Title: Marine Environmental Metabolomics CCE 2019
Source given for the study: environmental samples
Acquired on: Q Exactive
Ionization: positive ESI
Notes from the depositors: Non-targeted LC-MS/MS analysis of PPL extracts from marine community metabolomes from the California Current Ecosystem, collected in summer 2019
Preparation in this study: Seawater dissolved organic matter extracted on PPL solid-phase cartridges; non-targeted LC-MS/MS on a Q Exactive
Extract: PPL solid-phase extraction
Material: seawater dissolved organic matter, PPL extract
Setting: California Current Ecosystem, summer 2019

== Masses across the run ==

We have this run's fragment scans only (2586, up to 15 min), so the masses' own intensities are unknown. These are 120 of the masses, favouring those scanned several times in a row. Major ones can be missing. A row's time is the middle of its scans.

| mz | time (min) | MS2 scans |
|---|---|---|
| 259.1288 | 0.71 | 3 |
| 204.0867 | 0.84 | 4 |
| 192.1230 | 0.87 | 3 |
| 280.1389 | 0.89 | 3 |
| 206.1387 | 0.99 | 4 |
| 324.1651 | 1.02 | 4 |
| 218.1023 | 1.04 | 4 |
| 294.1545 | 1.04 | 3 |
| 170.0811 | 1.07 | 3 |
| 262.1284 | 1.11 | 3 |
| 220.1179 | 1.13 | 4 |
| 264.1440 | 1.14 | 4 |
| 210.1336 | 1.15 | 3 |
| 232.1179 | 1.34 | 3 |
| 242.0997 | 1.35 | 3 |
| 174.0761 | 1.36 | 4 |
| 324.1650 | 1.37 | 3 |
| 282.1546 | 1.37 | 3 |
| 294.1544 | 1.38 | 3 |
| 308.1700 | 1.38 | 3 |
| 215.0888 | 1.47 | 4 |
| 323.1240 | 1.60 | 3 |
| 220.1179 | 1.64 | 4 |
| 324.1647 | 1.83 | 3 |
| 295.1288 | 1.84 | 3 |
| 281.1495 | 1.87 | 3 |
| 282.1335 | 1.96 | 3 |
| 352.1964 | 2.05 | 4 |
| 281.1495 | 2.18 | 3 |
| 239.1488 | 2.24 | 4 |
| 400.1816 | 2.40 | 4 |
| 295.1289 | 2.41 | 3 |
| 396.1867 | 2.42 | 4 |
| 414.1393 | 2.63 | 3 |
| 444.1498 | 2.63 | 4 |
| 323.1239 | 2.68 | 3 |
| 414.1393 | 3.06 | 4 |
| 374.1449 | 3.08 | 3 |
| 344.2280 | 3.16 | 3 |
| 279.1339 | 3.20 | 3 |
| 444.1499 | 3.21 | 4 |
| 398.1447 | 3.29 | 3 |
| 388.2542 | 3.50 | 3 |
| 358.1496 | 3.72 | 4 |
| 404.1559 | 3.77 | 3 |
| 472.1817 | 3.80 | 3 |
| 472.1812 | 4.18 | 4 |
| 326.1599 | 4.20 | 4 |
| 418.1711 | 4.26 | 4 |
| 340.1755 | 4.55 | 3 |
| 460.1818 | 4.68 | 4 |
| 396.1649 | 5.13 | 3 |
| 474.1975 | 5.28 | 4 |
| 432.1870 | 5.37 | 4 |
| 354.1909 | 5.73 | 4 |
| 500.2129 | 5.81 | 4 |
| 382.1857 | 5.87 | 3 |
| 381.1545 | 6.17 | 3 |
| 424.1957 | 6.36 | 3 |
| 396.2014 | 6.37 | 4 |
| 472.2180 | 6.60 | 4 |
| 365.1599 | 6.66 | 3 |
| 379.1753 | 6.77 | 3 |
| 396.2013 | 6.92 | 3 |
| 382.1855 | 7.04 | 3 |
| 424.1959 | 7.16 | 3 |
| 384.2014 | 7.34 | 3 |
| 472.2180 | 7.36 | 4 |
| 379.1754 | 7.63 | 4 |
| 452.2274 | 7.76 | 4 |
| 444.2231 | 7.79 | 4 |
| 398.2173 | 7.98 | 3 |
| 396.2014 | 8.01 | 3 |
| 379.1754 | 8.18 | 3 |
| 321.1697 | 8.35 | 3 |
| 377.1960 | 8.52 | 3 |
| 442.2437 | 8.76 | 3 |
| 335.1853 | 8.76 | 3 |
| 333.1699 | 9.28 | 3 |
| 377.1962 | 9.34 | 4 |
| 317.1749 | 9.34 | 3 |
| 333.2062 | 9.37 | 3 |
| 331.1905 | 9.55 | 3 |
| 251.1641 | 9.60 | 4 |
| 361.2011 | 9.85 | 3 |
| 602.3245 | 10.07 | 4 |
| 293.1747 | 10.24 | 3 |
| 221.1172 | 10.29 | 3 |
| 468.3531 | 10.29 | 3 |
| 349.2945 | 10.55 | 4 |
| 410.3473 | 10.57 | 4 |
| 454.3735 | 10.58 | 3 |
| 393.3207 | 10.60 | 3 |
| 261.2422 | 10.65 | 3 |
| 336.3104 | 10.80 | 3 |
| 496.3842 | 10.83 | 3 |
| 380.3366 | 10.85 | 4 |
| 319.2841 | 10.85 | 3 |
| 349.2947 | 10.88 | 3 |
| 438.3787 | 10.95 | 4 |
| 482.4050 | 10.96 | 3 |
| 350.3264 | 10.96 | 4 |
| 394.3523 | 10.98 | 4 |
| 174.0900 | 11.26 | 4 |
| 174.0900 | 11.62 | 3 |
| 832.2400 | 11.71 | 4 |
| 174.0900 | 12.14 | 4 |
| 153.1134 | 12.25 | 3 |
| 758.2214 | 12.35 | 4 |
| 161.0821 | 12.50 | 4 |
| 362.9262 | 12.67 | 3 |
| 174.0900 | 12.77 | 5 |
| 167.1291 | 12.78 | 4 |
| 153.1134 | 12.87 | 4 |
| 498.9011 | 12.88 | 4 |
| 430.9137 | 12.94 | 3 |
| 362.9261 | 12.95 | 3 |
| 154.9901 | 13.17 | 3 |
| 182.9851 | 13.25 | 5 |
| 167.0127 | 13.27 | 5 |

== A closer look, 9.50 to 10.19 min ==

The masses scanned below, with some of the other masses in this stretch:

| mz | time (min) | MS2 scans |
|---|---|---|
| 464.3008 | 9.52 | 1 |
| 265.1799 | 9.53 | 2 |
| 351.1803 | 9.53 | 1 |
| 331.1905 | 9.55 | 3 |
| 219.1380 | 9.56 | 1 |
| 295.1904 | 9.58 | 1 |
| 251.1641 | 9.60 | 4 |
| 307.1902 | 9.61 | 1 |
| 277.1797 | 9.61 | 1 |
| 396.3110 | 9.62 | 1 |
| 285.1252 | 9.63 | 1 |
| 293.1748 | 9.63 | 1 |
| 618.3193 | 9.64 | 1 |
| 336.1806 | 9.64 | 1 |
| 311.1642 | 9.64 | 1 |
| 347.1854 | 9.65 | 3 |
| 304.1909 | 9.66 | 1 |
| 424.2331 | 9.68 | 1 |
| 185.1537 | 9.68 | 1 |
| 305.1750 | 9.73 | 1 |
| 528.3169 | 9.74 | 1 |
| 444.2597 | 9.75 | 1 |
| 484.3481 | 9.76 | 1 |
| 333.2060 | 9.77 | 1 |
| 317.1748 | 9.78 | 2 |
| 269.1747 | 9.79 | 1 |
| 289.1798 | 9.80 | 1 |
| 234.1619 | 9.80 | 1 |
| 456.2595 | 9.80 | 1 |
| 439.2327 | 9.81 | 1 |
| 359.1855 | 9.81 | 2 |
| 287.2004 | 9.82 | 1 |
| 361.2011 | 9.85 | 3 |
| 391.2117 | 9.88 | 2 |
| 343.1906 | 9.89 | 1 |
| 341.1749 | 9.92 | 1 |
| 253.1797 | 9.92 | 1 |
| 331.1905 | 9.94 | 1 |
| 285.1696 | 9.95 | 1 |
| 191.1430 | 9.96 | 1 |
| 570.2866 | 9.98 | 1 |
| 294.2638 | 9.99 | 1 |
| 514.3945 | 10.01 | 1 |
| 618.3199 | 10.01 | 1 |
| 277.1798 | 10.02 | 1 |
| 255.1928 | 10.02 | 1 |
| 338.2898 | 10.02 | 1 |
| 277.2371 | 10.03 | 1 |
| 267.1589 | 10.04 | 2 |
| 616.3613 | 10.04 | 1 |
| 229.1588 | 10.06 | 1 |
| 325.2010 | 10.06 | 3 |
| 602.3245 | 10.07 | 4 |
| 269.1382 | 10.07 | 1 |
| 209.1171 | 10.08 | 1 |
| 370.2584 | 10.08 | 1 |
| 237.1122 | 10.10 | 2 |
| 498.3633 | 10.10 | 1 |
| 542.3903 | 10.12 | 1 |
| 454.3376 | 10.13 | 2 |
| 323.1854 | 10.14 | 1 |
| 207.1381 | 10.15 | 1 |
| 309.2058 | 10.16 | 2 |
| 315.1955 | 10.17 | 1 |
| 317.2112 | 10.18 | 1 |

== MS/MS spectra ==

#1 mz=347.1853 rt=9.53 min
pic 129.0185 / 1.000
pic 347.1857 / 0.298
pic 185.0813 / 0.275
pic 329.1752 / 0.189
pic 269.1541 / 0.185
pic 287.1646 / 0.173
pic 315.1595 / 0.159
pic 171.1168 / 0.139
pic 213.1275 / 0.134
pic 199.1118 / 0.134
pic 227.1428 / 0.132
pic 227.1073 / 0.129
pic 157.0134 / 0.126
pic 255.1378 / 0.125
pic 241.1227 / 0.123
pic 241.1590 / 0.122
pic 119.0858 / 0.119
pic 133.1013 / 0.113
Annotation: Ion formula C20H27O5+; adduct and structure open. Estimated probability 0.99.
Peak formulas, by exact mass: m/z 119.0858 C9H11+; m/z 129.0185 C5H5O4+; m/z 133.1013 C10H13+; m/z 157.0134 C6H5O5+ loss of C14H22; m/z 171.1168 C13H15+ loss of C7H12O5; m/z 185.0813 C9H13O4+ loss of C11H14O; m/z 199.1118 C14H15O+ loss of C6H12O4; m/z 213.1275 C15H17O+ loss of C5H10O4; m/z 227.1073 C15H15O2+ loss of C5H12O3; m/z 227.1428 C16H19O+ loss of C4H8O4; m/z 241.1227 C16H17O2+ loss of C4H10O3; m/z 241.1590 C17H21O+ loss of C3H6O4; m/z 255.1378 C17H19O2+ loss of C3H8O3; m/z 269.1541 C18H21O2+ loss of C2H6O3; m/z 287.1646 C18H23O3+ loss of C2H4O2; m/z 315.1595 C19H23O4+ loss of CH4O; m/z 329.1752 C20H25O4+ loss of H2O; m/z 347.1857 C20H27O5+ (precursor)

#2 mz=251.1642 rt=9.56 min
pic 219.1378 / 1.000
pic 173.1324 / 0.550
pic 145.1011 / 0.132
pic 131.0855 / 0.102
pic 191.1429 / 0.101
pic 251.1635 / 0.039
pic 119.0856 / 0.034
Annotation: Ion formula C15H23O3+; adduct and structure open. Estimated probability 1.00.
Peak formulas, by exact mass: m/z 131.0855 C10H11+ loss of C5H12O3; m/z 145.1011 C11H13+ loss of C4H10O3; m/z 173.1324 C13H17+ loss of C2H6O3; m/z 191.1429 C13H19O+ loss of C2H4O2; m/z 219.1378 C14H19O2+ loss of CH4O; m/z 251.1635 C15H23O3+ (precursor)

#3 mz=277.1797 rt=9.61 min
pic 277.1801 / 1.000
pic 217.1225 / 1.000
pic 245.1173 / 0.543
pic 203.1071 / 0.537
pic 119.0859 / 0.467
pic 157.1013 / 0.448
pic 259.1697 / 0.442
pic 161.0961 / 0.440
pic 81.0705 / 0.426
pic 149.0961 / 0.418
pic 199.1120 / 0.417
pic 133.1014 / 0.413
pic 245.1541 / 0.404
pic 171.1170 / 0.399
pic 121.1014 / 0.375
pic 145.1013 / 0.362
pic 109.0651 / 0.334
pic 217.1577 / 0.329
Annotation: Ion formula C17H25O3+; adduct and structure open. Estimated probability 1.00.
Peak formulas, by exact mass: m/z 81.0705 C6H9+ loss of C11H16O3; m/z 109.0651 C7H9O+ loss of C10H16O2; m/z 119.0859 C9H11+ loss of C8H14O3; m/z 121.1014 C9H13+ loss of C8H12O3; m/z 133.1014 C10H13+ loss of C7H12O3; m/z 145.1013 C11H13+ loss of C6H12O3; m/z 149.0961 C10H13O+ loss of C7H12O2; m/z 157.1013 C12H13+ loss of C5H12O3; m/z 161.0961 C11H13O+ loss of C6H12O2; m/z 171.1170 C13H15+ loss of C4H10O3; m/z 199.1120 C14H15O+; m/z 203.1071 C13H15O2+ loss of C4H10O; m/z 217.1225 C14H17O2+ loss of C3H8O; m/z 245.1541 C16H21O2+ loss of CH4O; m/z 259.1697 C17H23O2+ loss of H2O; m/z 277.1801 C17H25O3+ (precursor)

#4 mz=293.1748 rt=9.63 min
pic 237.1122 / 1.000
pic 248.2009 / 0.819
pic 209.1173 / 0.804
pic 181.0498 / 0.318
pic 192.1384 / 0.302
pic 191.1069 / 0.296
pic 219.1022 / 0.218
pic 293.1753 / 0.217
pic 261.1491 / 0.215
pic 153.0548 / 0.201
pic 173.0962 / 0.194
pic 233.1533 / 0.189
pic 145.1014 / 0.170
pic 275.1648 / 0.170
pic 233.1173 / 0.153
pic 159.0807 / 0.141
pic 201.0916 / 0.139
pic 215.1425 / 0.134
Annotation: Ion formula C17H25O4+; adduct and structure open. Estimated probability 0.99.
Peak formulas, by exact mass: m/z 145.1014 C11H13+ loss of C6H12O4; m/z 153.0548 C8H9O3+ loss of C9H16O; m/z 159.0807 C11H11O+ loss of C6H14O3; m/z 173.0962 C12H13O+ loss of C5H12O3; m/z 181.0498 C9H9O4+ loss of C8H16; m/z 191.1069 C12H15O2+ loss of C5H10O2; m/z 209.1173 C12H17O3+ loss of C5H8O; m/z 219.1022 C13H15O3+ loss of C4H10O; m/z 233.1173 C14H17O3+ loss of C3H8O; m/z 233.1533 C15H21O2+ loss of C2H4O2; m/z 237.1122 C13H17O4+ loss of C4H8; m/z 261.1491 C16H21O3+ loss of CH4O; m/z 275.1648 C17H23O3+ loss of H2O; m/z 293.1753 C17H25O4+ (precursor)

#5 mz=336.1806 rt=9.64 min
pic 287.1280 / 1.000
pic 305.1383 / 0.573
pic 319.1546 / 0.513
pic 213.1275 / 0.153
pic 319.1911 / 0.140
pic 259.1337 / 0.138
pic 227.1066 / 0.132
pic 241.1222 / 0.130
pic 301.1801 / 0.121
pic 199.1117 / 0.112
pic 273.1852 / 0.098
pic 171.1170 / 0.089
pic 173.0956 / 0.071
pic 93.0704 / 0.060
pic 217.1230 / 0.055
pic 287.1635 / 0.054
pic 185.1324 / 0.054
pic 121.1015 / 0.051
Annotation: Likely formula C18H22O5 ([M+NH4]+, ion C18H26NO5+). Estimated probability 0.99.
Peak formulas, by exact mass: m/z 93.0704 C7H9+; m/z 121.1015 C9H13+; m/z 171.1170 C13H15+ loss of C5H11NO5; m/z 173.0956 C12H13O+ loss of C6H13NO4; m/z 185.1324 C14H17+ loss of C4H9NO5; m/z 199.1117 C14H15O+ loss of C4H11NO4; m/z 213.1275 C15H17O+ loss of C3H9NO4; m/z 217.1230 C14H17O2+ loss of C4H9NO3; m/z 227.1066 C15H15O2+; m/z 241.1222 C16H17O2+; m/z 259.1337 C16H19O3+ loss of C2H7NO2; m/z 287.1280 C17H19O4+; m/z 305.1383 C17H21O5+ loss of CH5N; m/z 319.1546 C18H23O5+ loss of NH3

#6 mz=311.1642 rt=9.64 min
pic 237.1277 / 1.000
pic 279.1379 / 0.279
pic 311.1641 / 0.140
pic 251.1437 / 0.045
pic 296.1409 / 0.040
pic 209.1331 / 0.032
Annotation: Ion formula C20H23O3+; adduct and structure open. Estimated probability 1.00.
Peak formulas, by exact mass: m/z 237.1277 C17H17O+ loss of C3H6O2; m/z 251.1437 C18H19O+ loss of C2H4O2; m/z 279.1379 C19H19O2+ loss of CH4O; m/z 311.1641 C20H23O3+ (precursor)

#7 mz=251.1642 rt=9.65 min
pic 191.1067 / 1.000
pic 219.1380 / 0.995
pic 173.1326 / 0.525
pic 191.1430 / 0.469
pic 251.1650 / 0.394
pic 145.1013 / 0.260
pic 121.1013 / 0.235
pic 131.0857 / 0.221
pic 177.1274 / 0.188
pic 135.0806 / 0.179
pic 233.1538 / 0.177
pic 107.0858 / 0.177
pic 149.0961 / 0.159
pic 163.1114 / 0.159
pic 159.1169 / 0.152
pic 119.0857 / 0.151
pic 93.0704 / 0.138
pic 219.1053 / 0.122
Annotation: Likely formula C15H22O3 ([M+H]+, ion C15H23O3+). Estimated probability 0.90.
Peak formulas, by exact mass: m/z 93.0704 C7H9+ loss of C8H14O3; m/z 107.0858 C8H11+ loss of C7H12O3; m/z 119.0857 C9H11+ loss of C6H12O3; m/z 121.1013 C9H13+ loss of C6H10O3; m/z 131.0857 C10H11+ loss of C5H12O3; m/z 135.0806 C9H11O+ loss of C6H12O2; m/z 145.1013 C11H13+ loss of C4H10O3; m/z 149.0961 C10H13O+ loss of C5H10O2; m/z 159.1169 C12H15+ loss of C3H8O3; m/z 163.1114 C11H15O+ loss of C4H8O2; m/z 173.1326 C13H17+ loss of C2H6O3; m/z 177.1274 C12H17O+ loss of C3H6O2; m/z 191.1067 C12H15O2+ loss of C3H8O; m/z 191.1430 C13H19O+ loss of C2H4O2; m/z 219.1380 C14H19O2+ loss of CH4O; m/z 233.1538 C15H21O2+ loss of H2O; m/z 251.1650 C15H23O3+ (precursor)

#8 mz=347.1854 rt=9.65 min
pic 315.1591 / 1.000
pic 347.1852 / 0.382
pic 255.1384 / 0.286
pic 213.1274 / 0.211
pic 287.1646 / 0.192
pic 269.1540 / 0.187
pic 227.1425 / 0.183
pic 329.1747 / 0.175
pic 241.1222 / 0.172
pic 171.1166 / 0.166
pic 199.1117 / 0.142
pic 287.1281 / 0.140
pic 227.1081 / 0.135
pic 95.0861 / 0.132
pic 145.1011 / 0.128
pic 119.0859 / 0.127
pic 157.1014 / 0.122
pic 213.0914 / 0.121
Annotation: Ion formula C20H27O5+; adduct and structure open. Estimated probability 1.00.
Peak formulas, by exact mass: m/z 95.0861 C7H11+; m/z 119.0859 C9H11+; m/z 145.1011 C11H13+; m/z 157.1014 C12H13+ loss of C8H14O5; m/z 171.1166 C13H15+ loss of C7H12O5; m/z 199.1117 C14H15O+ loss of C6H12O4; m/z 213.0914 C14H13O2+ loss of C6H14O3; m/z 213.1274 C15H17O+ loss of C5H10O4; m/z 227.1081 C15H15O2+ loss of C5H12O3; m/z 241.1222 C16H17O2+ loss of C4H10O3; m/z 255.1384 C17H19O2+ loss of C3H8O3; m/z 269.1540 C18H21O2+ loss of C2H6O3; m/z 287.1281 C17H19O4+ loss of C3H8O; m/z 287.1646 C18H23O3+ loss of C2H4O2; m/z 315.1591 C19H23O4+ loss of CH4O; m/z 329.1747 C20H25O4+ loss of H2O; m/z 347.1852 C20H27O5+ (precursor)

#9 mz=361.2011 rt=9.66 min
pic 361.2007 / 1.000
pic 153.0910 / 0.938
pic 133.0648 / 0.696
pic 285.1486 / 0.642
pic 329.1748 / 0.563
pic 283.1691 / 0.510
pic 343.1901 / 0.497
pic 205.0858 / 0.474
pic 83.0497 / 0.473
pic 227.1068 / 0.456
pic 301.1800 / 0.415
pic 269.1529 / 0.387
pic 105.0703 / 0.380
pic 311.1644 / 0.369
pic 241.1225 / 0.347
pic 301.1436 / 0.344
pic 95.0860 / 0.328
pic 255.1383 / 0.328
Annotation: Ion formula C21H29O5+; adduct and structure open. Estimated probability 1.00.
Peak formulas, by exact mass: m/z 83.0497 C5H7O+; m/z 95.0860 C7H11+; m/z 105.0703 C8H9+; m/z 133.0648 C9H9O+; m/z 153.0910 C9H13O2+; m/z 205.0858 C12H13O3+ loss of C9H16O2; m/z 227.1068 C15H15O2+ loss of C6H14O3; m/z 241.1225 C16H17O2+ loss of C5H12O3; m/z 255.1383 C17H19O2+ loss of C4H10O3; m/z 283.1691 C19H23O2+ loss of C2H6O3; m/z 285.1486 C18H21O3+ loss of C3H8O2; m/z 301.1436 C18H21O4+ loss of C3H8O; m/z 301.1800 C19H25O3+ loss of C2H4O2; m/z 311.1644 C20H23O3+; m/z 329.1748 C20H25O4+ loss of CH4O; m/z 343.1901 C21H27O4+ loss of H2O; m/z 361.2007 C21H29O5+ (precursor)

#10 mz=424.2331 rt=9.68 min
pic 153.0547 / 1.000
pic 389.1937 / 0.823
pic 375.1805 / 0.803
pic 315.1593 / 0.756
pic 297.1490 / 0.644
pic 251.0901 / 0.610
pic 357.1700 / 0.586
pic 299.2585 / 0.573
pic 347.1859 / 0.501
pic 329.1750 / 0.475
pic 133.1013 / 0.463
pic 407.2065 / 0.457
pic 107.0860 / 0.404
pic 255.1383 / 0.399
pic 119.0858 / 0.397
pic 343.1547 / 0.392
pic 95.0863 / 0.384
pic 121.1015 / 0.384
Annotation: Likely formula C22H30O7 ([M+NH4]+, ion C22H34NO7+). Estimated probability 0.96.
Peak formulas, by exact mass: m/z 95.0863 C7H11+; m/z 107.0860 C8H11+; m/z 119.0858 C9H11+; m/z 121.1015 C9H13+; m/z 133.1013 C10H13+; m/z 153.0547 C8H9O3+; m/z 297.1490 C19H21O3+; m/z 315.1593 C19H23O4+; m/z 329.1750 C20H25O4+; m/z 343.1547 C20H23O5+; m/z 347.1859 C20H27O5+ loss of C2H7NO2; m/z 357.1700 C21H25O5+; m/z 375.1805 C21H27O6+; m/z 407.2065 C22H31O7+ loss of NH3

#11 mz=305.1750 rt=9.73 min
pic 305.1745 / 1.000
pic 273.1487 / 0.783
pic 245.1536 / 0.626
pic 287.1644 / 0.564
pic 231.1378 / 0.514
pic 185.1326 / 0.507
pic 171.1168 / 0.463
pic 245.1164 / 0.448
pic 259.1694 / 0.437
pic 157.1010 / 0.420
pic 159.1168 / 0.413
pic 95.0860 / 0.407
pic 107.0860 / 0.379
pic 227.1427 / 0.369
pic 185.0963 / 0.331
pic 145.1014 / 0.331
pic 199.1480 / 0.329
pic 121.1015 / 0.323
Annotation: Ion formula C18H25O4+; adduct and structure open. Estimated probability 1.00.
Peak formulas, by exact mass: m/z 95.0860 C7H11+; m/z 107.0860 C8H11+ loss of C10H14O4; m/z 121.1015 C9H13+ loss of C9H12O4; m/z 145.1014 C11H13+ loss of C7H12O4; m/z 157.1010 C12H13+ loss of C6H12O4; m/z 159.1168 C12H15+ loss of C6H10O4; m/z 171.1168 C13H15+ loss of C5H10O4; m/z 185.0963 C13H13O+ loss of C5H12O3; m/z 185.1326 C14H17+ loss of C4H8O4; m/z 199.1480 C15H19+ loss of C3H6O4; m/z 227.1427 C16H19O+ loss of C2H6O3; m/z 231.1378 C15H19O2+ loss of C3H6O2; m/z 245.1536 C16H21O2+ loss of C2H4O2; m/z 259.1694 C17H23O2+ loss of CH2O2; m/z 273.1487 C17H21O3+ loss of CH4O; m/z 287.1644 C18H23O3+ loss of H2O; m/z 305.1745 C18H25O4+ (precursor)

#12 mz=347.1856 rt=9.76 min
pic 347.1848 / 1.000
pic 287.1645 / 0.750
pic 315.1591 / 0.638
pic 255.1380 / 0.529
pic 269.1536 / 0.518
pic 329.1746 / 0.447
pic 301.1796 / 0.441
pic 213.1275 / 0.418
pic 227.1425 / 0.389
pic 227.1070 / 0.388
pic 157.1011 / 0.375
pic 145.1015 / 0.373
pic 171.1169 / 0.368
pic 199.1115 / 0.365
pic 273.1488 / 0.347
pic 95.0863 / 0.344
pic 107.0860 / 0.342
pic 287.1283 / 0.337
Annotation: Ion formula C20H27O5+; adduct and structure open. Estimated probability 1.00.
Peak formulas, by exact mass: m/z 95.0863 C7H11+; m/z 107.0860 C8H11+; m/z 145.1015 C11H13+; m/z 157.1011 C12H13+ loss of C8H14O5; m/z 171.1169 C13H15+ loss of C7H12O5; m/z 199.1115 C14H15O+ loss of C6H12O4; m/z 213.1275 C15H17O+ loss of C5H10O4; m/z 227.1070 C15H15O2+ loss of C5H12O3; m/z 255.1380 C17H19O2+ loss of C3H8O3; m/z 269.1536 C18H21O2+ loss of C2H6O3; m/z 273.1488 C17H21O3+ loss of C3H6O2; m/z 287.1283 C17H19O4+ loss of C3H8O; m/z 287.1645 C18H23O3+ loss of C2H4O2; m/z 301.1796 C19H25O3+ loss of CH2O2; m/z 315.1591 C19H23O4+ loss of CH4O; m/z 329.1746 C20H25O4+ loss of H2O; m/z 347.1848 C20H27O5+ (precursor)

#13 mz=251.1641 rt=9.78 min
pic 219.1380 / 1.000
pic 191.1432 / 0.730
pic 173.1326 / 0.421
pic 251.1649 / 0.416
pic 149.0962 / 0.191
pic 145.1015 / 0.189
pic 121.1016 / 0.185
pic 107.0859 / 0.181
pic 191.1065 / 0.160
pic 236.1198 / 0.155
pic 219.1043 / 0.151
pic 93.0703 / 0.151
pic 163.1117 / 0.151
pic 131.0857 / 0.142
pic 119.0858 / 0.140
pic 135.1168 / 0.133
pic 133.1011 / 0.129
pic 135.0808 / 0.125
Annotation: Likely formula C15H22O3 ([M+H]+, ion C15H23O3+). Estimated probability 0.97.
Peak formulas, by exact mass: m/z 93.0703 C7H9+ loss of C8H14O3; m/z 107.0859 C8H11+ loss of C7H12O3; m/z 119.0858 C9H11+ loss of C6H12O3; m/z 121.1016 C9H13+ loss of C6H10O3; m/z 131.0857 C10H11+ loss of C5H12O3; m/z 133.1011 C10H13+ loss of C5H10O3; m/z 135.0808 C9H11O+ loss of C6H12O2; m/z 135.1168 C10H15+ loss of C5H8O3; m/z 145.1015 C11H13+ loss of C4H10O3; m/z 149.0962 C10H13O+ loss of C5H10O2; m/z 163.1117 C11H15O+ loss of C4H8O2; m/z 173.1326 C13H17+ loss of C2H6O3; m/z 191.1065 C12H15O2+ loss of C3H8O; m/z 191.1432 C13H19O+ loss of C2H4O2; m/z 219.1380 C14H19O2+ loss of CH4O; m/z 251.1649 C15H23O3+ (precursor)

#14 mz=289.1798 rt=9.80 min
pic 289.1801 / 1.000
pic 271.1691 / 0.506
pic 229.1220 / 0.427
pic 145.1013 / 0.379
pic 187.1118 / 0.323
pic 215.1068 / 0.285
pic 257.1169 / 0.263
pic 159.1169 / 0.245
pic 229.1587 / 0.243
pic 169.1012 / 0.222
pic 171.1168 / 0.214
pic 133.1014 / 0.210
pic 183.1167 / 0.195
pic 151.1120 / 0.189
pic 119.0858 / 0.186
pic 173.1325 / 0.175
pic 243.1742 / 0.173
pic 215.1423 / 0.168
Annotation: Ion formula C18H25O3+; adduct and structure open. Estimated probability 0.99.
Peak formulas, by exact mass: m/z 119.0858 C9H11+ loss of C9H14O3; m/z 133.1014 C10H13+ loss of C8H12O3; m/z 145.1013 C11H13+ loss of C7H12O3; m/z 151.1120 C10H15O+ loss of C8H10O2; m/z 159.1169 C12H15+ loss of C6H10O3; m/z 169.1012 C13H13+ loss of C5H12O3; m/z 171.1168 C13H15+ loss of C5H10O3; m/z 173.1325 C13H17+ loss of C5H8O3; m/z 183.1167 C14H15+ loss of C4H10O3; m/z 187.1118 C13H15O+ loss of C5H10O2; m/z 215.1068 C14H15O2+ loss of C4H10O; m/z 229.1220 C15H17O2+ loss of C3H8O; m/z 229.1587 C16H21O+ loss of C2H4O2; m/z 243.1742 C17H23O+ loss of CH2O2; m/z 271.1691 C18H23O2+ loss of H2O; m/z 289.1801 C18H25O3+ (precursor)

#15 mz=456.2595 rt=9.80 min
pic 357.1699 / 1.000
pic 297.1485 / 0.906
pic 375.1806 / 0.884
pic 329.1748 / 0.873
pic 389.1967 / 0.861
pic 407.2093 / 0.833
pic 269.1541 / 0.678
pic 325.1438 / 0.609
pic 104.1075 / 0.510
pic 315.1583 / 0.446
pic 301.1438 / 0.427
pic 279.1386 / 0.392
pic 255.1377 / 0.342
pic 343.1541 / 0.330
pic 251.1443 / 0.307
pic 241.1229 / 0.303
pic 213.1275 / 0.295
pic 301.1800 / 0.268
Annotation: Ion formula C23H38NO8+; adduct and structure open. Estimated probability 0.99.
Peak formulas, by exact mass: m/z 213.1275 C15H17O+; m/z 241.1229 C16H17O2+; m/z 325.1438 C20H21O4+; m/z 329.1748 C20H25O4+; m/z 343.1541 C20H23O5+; m/z 357.1699 C21H25O5+; m/z 375.1806 C21H27O6+; m/z 389.1967 C22H29O6+

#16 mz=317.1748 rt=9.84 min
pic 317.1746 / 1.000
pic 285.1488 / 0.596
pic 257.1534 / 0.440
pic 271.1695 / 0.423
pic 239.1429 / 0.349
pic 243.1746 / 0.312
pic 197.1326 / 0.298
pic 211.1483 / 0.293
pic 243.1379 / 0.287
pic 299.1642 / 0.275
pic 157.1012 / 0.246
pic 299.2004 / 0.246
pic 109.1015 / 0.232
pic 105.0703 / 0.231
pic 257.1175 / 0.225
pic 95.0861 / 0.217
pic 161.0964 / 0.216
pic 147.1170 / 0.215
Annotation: Ion formula C19H25O4+; adduct and structure open. Estimated probability 1.00.
Peak formulas, by exact mass: m/z 95.0861 C7H11+; m/z 105.0703 C8H9+; m/z 109.1015 C8H13+; m/z 147.1170 C11H15+ loss of C8H10O4; m/z 157.1012 C12H13+ loss of C7H12O4; m/z 161.0964 C11H13O+ loss of C8H12O3; m/z 197.1326 C15H17+ loss of C4H8O4; m/z 211.1483 C16H19+ loss of C3H6O4; m/z 239.1429 C17H19O+ loss of C2H6O3; m/z 243.1379 C16H19O2+ loss of C3H6O2; m/z 243.1746 C17H23O+ loss of C2H2O3; m/z 257.1175 C16H17O3+ loss of C3H8O; m/z 257.1534 C17H21O2+ loss of C2H4O2; m/z 271.1695 C18H23O2+ loss of CH2O2; m/z 285.1488 C18H21O3+ loss of CH4O; m/z 299.1642 C19H23O3+ loss of H2O; m/z 317.1746 C19H25O4+ (precursor)

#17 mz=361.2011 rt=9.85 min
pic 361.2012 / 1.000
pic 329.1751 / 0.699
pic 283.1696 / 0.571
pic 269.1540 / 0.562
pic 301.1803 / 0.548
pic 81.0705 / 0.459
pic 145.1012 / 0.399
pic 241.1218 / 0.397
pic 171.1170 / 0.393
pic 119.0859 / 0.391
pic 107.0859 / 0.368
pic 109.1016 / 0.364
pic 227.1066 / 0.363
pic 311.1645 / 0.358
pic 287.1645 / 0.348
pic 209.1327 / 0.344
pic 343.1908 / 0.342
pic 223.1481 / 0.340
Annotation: Ion formula C21H29O5+; adduct and structure open. Estimated probability 1.00.
Peak formulas, by exact mass: m/z 81.0705 C6H9+; m/z 107.0859 C8H11+; m/z 109.1016 C8H13+; m/z 119.0859 C9H11+; m/z 145.1012 C11H13+; m/z 171.1170 C13H15+ loss of C8H14O5; m/z 209.1327 C16H17+ loss of C5H12O5; m/z 223.1481 C17H19+ loss of C4H10O5; m/z 227.1066 C15H15O2+ loss of C6H14O3; m/z 269.1540 C18H21O2+ loss of C3H8O3; m/z 283.1696 C19H23O2+ loss of C2H6O3; m/z 287.1645 C18H23O3+ loss of C3H6O2; m/z 301.1803 C19H25O3+ loss of C2H4O2; m/z 311.1645 C20H23O3+; m/z 329.1751 C20H25O4+ loss of CH4O; m/z 343.1908 C21H27O4+ loss of H2O; m/z 361.2012 C21H29O5+ (precursor)

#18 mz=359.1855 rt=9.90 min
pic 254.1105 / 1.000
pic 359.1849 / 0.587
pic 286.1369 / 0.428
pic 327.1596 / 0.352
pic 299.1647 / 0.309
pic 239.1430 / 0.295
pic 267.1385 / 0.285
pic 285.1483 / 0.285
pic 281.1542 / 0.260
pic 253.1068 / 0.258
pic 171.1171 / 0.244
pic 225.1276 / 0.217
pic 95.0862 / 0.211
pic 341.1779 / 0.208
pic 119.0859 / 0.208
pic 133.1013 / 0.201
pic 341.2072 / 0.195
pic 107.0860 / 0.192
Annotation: Ion formula C21H27O5+; adduct and structure open. Estimated probability 1.00.
Peak formulas, by exact mass: m/z 95.0862 C7H11+; m/z 107.0860 C8H11+; m/z 119.0859 C9H11+; m/z 133.1013 C10H13+; m/z 171.1171 C13H15+ loss of C8H12O5; m/z 225.1276 C16H17O+ loss of C5H10O4; m/z 239.1430 C17H19O+ loss of C4H8O4; m/z 253.1068 C13H17O5+ loss of C8H10; m/z 254.1105 C20H14+•; m/z 267.1385 C18H19O2+ loss of C3H8O3; m/z 281.1542 C19H21O2+ loss of C2H6O3; m/z 285.1483 C18H21O3+ loss of C3H6O2; m/z 286.1369 C21H18O+•; m/z 299.1647 C19H23O3+ loss of C2H4O2; m/z 327.1596 C20H23O4+ loss of CH4O; m/z 359.1849 C21H27O5+ (precursor)

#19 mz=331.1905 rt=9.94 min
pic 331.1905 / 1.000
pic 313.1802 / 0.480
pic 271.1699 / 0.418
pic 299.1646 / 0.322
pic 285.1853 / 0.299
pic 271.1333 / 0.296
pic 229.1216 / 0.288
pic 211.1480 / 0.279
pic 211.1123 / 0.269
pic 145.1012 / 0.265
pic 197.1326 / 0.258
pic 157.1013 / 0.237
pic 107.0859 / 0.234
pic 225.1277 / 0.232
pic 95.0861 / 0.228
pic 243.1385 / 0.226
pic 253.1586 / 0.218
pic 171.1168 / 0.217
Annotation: Ion formula C20H27O4+; adduct and structure open. Estimated probability 1.00.
Peak formulas, by exact mass: m/z 95.0861 C7H11+; m/z 107.0859 C8H11+; m/z 145.1012 C11H13+ loss of C9H14O4; m/z 157.1013 C12H13+ loss of C8H14O4; m/z 171.1168 C13H15+ loss of C7H12O4; m/z 197.1326 C15H17+ loss of C5H10O4; m/z 211.1123 C15H15O+ loss of C5H12O3; m/z 211.1480 C16H19+ loss of C4H8O4; m/z 225.1277 C16H17O+ loss of C4H10O3; m/z 243.1385 C16H19O2+ loss of C4H8O2; m/z 253.1586 C18H21O+ loss of C2H6O3; m/z 271.1333 C17H19O3+ loss of C3H8O; m/z 271.1699 C18H23O2+ loss of C2H4O2; m/z 285.1853 C19H25O2+ loss of CH2O2; m/z 299.1646 C19H23O3+ loss of CH4O; m/z 313.1802 C20H25O3+ loss of H2O; m/z 331.1905 C20H27O4+ (precursor)

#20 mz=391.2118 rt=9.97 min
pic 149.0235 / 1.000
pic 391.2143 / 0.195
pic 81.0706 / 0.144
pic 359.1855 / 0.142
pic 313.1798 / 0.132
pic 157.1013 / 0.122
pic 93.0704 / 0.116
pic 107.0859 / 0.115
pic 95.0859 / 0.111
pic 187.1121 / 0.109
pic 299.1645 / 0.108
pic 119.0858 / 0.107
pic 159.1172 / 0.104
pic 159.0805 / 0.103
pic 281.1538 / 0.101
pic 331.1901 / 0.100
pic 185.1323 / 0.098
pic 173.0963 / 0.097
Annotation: Ion formula C22H31O6+; adduct and structure open. Estimated probability 1.00.
Peak formulas, by exact mass: m/z 81.0706 C6H9+; m/z 93.0704 C7H9+; m/z 95.0859 C7H11+; m/z 107.0859 C8H11+; m/z 119.0858 C9H11+; m/z 149.0235 C8H5O3+; m/z 157.1013 C12H13+; m/z 159.0805 C11H11O+; m/z 159.1172 C12H15+; m/z 173.0963 C12H13O+; m/z 185.1323 C14H17+; m/z 187.1121 C13H15O+; m/z 281.1538 C19H21O2+; m/z 299.1645 C19H23O3+ loss of C3H8O3; m/z 313.1798 C20H25O3+ loss of C2H6O3; m/z 331.1901 C20H27O4+ loss of C2H4O2; m/z 359.1855 C21H27O5+ loss of CH4O; m/z 391.2143 C22H31O6+ (precursor)

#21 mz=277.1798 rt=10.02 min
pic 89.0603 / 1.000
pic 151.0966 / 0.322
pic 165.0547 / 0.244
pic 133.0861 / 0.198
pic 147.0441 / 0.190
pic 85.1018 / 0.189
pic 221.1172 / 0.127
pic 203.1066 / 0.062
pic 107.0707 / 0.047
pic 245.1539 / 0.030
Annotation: Likely formula C17H24O3 ([M+H]+, ion C17H25O3+). Estimated probability 0.95.
Peak formulas, by exact mass: m/z 85.1018 C6H13+ loss of C11H12O3; m/z 107.0707 C4H11O3+ loss of C13H14; m/z 147.0441 C9H7O2+ loss of C8H18O; m/z 165.0547 C9H9O3+ loss of C8H16; m/z 203.1066 C13H15O2+ loss of C4H10O; m/z 221.1172 C13H17O3+ loss of C4H8
Structure candidates for C17H24O3 [M+H]+, most likely first: 0.17 3,5-Di-tert-butyl-4-hydroxycinnamic acid, (E)-, CC(C)(C)c1cc(C=CC(=O)O)cc(C(C)(C)C)c1O; 0.83 none of these

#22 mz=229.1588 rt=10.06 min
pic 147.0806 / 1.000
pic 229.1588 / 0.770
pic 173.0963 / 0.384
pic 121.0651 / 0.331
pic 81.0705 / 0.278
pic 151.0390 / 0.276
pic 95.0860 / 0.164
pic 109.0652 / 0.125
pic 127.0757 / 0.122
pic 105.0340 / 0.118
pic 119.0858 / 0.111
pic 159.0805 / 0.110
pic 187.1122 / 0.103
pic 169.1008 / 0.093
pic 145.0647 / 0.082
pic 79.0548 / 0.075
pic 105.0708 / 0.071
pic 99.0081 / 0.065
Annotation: Ion formula C16H21O+; adduct and structure open. Estimated probability 1.00.
Peak formulas, by exact mass: m/z 79.0548 C6H7+ loss of C10H14O; m/z 81.0705 C6H9+ loss of C10H12O; m/z 95.0860 C7H11+ loss of C9H10O; m/z 105.0340 C7H5O+ loss of C9H16; m/z 105.0708 C8H9+ loss of C8H12O; m/z 109.0652 C7H9O+ loss of C9H12; m/z 119.0858 C9H11+ loss of C7H10O; m/z 121.0651 C8H9O+ loss of C8H12; m/z 145.0647 C10H9O+ loss of C6H12; m/z 147.0806 C10H11O+ loss of C6H10; m/z 159.0805 C11H11O+ loss of C5H10; m/z 169.1008 C13H13+ loss of C3H8O; m/z 173.0963 C12H13O+ loss of C4H8; m/z 187.1122 C13H15O+ loss of C3H6; m/z 229.1588 C16H21O+ (precursor)

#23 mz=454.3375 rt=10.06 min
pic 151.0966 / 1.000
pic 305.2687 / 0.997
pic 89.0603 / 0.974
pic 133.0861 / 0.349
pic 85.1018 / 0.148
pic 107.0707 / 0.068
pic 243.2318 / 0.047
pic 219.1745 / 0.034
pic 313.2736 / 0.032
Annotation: Likely formula C22H44O8 ([M+NH4]+, ion C22H48NO8+). Estimated probability 0.98.
Peak formulas, by exact mass: m/z 85.1018 C6H13+; m/z 89.0603 C4H9O2+; m/z 107.0707 C4H11O3+; m/z 133.0861 C6H13O3+; m/z 151.0966 C6H15O4+; m/z 243.2318 C15H31O2+; m/z 305.2687 C17H37O4+ loss of C5H11NO4

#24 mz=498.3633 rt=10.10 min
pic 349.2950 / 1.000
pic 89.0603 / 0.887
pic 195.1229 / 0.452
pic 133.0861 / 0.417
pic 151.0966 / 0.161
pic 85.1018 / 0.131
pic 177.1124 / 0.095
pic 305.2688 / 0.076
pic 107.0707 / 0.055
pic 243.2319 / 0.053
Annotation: Likely formula C24H48O9 ([M+NH4]+, ion C24H52NO9+). Estimated probability 0.97. Class: Organooxygen compounds.
Peak formulas, by exact mass: m/z 85.1018 C6H13+; m/z 89.0603 C4H9O2+; m/z 107.0707 C4H11O3+; m/z 133.0861 C6H13O3+; m/z 151.0966 C6H15O4+; m/z 177.1124 C8H17O4+; m/z 195.1229 C8H19O5+; m/z 243.2319 C15H31O2+; m/z 305.2688 C17H37O4+ loss of C7H15NO5; m/z 349.2950 C19H41O5+ loss of C5H11NO4

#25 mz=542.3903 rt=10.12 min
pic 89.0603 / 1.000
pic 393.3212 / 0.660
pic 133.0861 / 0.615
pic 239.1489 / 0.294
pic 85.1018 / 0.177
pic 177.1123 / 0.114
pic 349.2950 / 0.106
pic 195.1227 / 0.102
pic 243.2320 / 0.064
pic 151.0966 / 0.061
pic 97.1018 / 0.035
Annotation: Likely formula C26H52O10 ([M+NH4]+, ion C26H56NO10+). Estimated probability 0.99. Class: Organooxygen compounds.
Peak formulas, by exact mass: m/z 85.1018 C6H13+; m/z 89.0603 C4H9O2+; m/z 133.0861 C6H13O3+; m/z 151.0966 C6H15O4+; m/z 177.1123 C8H17O4+; m/z 195.1227 C8H19O5+; m/z 239.1489 C10H23O6+; m/z 243.2320 C15H31O2+; m/z 349.2950 C19H41O5+ loss of C7H15NO5; m/z 393.3212 C21H45O6+ loss of C5H11NO4

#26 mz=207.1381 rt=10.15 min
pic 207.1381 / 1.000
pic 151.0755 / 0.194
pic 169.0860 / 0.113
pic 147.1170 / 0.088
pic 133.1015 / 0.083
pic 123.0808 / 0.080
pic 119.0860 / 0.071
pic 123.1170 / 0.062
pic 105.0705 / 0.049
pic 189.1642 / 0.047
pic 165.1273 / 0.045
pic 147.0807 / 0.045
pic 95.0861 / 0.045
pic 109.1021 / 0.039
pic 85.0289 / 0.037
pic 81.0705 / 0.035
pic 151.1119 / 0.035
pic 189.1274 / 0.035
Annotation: Ion formula C13H19O2+; adduct and structure open. Estimated probability 1.00.
Peak formulas, by exact mass: m/z 81.0705 C6H9+ loss of C7H10O2; m/z 85.0289 C4H5O2+ loss of C9H14; m/z 95.0861 C7H11+ loss of C6H8O2; m/z 105.0705 C8H9+ loss of C5H10O2; m/z 109.1021 C8H13+ loss of C5H6O2; m/z 119.0860 C9H11+ loss of C4H8O2; m/z 123.0808 C8H11O+ loss of C5H8O; m/z 123.1170 C9H15+ loss of C4H4O2; m/z 133.1015 C10H13+ loss of C3H6O2; m/z 147.0807 C10H11O+ loss of C3H8O; m/z 147.1170 C11H15+ loss of C2H4O2; m/z 151.0755 C9H11O2+ loss of C4H8; m/z 151.1119 C10H15O+ loss of C3H4O; m/z 165.1273 C11H17O+ loss of C2H2O; m/z 189.1274 C13H17O+ loss of H2O; m/z 207.1381 C13H19O2+ (precursor)

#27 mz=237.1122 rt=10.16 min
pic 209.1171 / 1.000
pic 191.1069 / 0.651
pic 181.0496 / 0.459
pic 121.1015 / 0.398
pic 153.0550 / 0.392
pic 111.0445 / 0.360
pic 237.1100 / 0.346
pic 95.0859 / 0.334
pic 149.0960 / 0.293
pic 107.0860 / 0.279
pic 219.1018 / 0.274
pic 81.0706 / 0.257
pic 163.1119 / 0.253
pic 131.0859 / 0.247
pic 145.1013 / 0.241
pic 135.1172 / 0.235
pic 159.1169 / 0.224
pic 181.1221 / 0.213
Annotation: Ion formula C13H17O4+; adduct and structure open. Estimated probability 0.99.
Peak formulas, by exact mass: m/z 81.0706 C6H9+ loss of C7H8O4; m/z 95.0859 C7H11+ loss of C6H6O4; m/z 107.0860 C8H11+ loss of C5H6O4; m/z 111.0445 C6H7O2+ loss of C7H10O2; m/z 121.1015 C9H13+ loss of C4H4O4; m/z 131.0859 C10H11+ loss of C3H6O4; m/z 135.1172 C10H15+ loss of C3H2O4; m/z 145.1013 C11H13+ loss of C2H4O4; m/z 149.0960 C10H13O+ loss of C3H4O3; m/z 153.0550 C8H9O3+ loss of C5H8O; m/z 159.1169 C12H15+ loss of CH2O4; m/z 163.1119 C11H15O+ loss of C2H2O3; m/z 181.0496 C9H9O4+ loss of C4H8; m/z 181.1221 C11H17O2+ loss of C2O2; m/z 191.1069 C12H15O2+ loss of CH2O2; m/z 209.1171 C12H17O3+ loss of CO; m/z 219.1018 C13H15O3+ loss of H2O; m/z 237.1100 C13H17O4+ (precursor)

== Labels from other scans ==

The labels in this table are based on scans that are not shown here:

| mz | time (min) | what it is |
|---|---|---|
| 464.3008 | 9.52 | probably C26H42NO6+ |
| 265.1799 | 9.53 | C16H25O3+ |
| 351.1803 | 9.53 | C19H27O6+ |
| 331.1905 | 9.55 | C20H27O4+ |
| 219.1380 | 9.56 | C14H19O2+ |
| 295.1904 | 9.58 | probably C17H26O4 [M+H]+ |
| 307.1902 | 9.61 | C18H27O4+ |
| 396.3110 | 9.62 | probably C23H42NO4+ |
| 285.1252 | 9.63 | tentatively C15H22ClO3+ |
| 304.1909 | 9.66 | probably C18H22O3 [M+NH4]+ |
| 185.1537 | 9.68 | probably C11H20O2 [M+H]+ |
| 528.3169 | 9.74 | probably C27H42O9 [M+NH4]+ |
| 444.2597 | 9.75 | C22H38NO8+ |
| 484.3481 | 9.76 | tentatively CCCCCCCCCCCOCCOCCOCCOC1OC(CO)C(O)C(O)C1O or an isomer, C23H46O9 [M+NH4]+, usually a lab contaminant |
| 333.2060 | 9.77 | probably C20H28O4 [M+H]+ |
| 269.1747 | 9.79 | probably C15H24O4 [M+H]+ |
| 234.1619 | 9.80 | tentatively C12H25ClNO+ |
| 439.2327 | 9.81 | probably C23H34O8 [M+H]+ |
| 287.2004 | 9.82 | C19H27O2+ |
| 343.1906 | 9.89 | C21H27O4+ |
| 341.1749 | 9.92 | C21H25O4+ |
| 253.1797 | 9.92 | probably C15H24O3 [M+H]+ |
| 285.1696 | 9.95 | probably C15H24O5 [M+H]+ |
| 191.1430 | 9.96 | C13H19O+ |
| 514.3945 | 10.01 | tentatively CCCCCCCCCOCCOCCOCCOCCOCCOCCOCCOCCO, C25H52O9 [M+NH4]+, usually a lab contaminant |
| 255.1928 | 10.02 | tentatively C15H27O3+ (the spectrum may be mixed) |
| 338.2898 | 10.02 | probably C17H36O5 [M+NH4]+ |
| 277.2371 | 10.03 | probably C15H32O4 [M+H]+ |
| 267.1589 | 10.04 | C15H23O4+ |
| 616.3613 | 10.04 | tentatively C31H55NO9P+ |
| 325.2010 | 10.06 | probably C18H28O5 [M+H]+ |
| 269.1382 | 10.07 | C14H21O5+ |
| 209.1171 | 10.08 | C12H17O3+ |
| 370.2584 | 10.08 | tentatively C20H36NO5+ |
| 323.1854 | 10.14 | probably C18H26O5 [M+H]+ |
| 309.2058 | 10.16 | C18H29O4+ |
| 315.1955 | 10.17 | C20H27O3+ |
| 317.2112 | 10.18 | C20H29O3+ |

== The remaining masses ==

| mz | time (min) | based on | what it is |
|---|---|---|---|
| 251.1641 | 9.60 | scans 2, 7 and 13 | probably C15H22O3 [M+H]+ |
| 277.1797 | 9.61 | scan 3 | C17H25O3+ |
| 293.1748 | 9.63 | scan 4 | C17H25O4+ |
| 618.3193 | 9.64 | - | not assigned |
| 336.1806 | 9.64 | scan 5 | probably C18H22O5 [M+NH4]+ |
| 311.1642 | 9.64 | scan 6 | C20H23O3+ |
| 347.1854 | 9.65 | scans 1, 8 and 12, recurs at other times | C20H27O5+ (perhaps background, or a peak's tail) |
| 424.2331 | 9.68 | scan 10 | probably C22H30O7 [M+NH4]+ |
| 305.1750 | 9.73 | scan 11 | C18H25O4+ |
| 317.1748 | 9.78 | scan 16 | C19H25O4+ |
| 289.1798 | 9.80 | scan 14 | C18H25O3+ |
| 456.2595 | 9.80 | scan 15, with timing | probably [M+NH4]+ of the molecule that gives 439.2327 (C23H34O8) |
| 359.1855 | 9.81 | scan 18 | C21H27O5+ |
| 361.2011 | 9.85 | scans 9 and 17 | C21H29O5+ |
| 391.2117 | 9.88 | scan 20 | C22H31O6+ |
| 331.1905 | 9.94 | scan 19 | C20H27O4+ |
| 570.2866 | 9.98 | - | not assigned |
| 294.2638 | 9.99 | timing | probably [M+NH4]+ of the molecule that gives 277.2371 (C15H32O4) |
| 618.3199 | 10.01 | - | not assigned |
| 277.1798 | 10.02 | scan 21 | probably C17H24O3 [M+H]+ |
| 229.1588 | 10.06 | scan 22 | C16H21O+ |
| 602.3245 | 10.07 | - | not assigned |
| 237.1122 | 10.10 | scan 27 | C13H17O4+ |
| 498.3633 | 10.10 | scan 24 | probably C24H48O9 [M+NH4]+ |
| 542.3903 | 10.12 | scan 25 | probably C26H52O10 [M+NH4]+ |
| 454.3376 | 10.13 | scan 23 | probably C22H44O8 [M+NH4]+ |
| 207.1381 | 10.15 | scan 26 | C13H19O2+ |

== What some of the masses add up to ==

- At 9.81 min, 2 masses probably come from one molecule, C23H34O8: 439.2327 [M+H]+ and 456.2595 [M+NH4]+.
- At 10.03 min, 2 masses probably come from one molecule, C15H32O4: 277.2371 [M+H]+ and 294.2638 [M+NH4]+.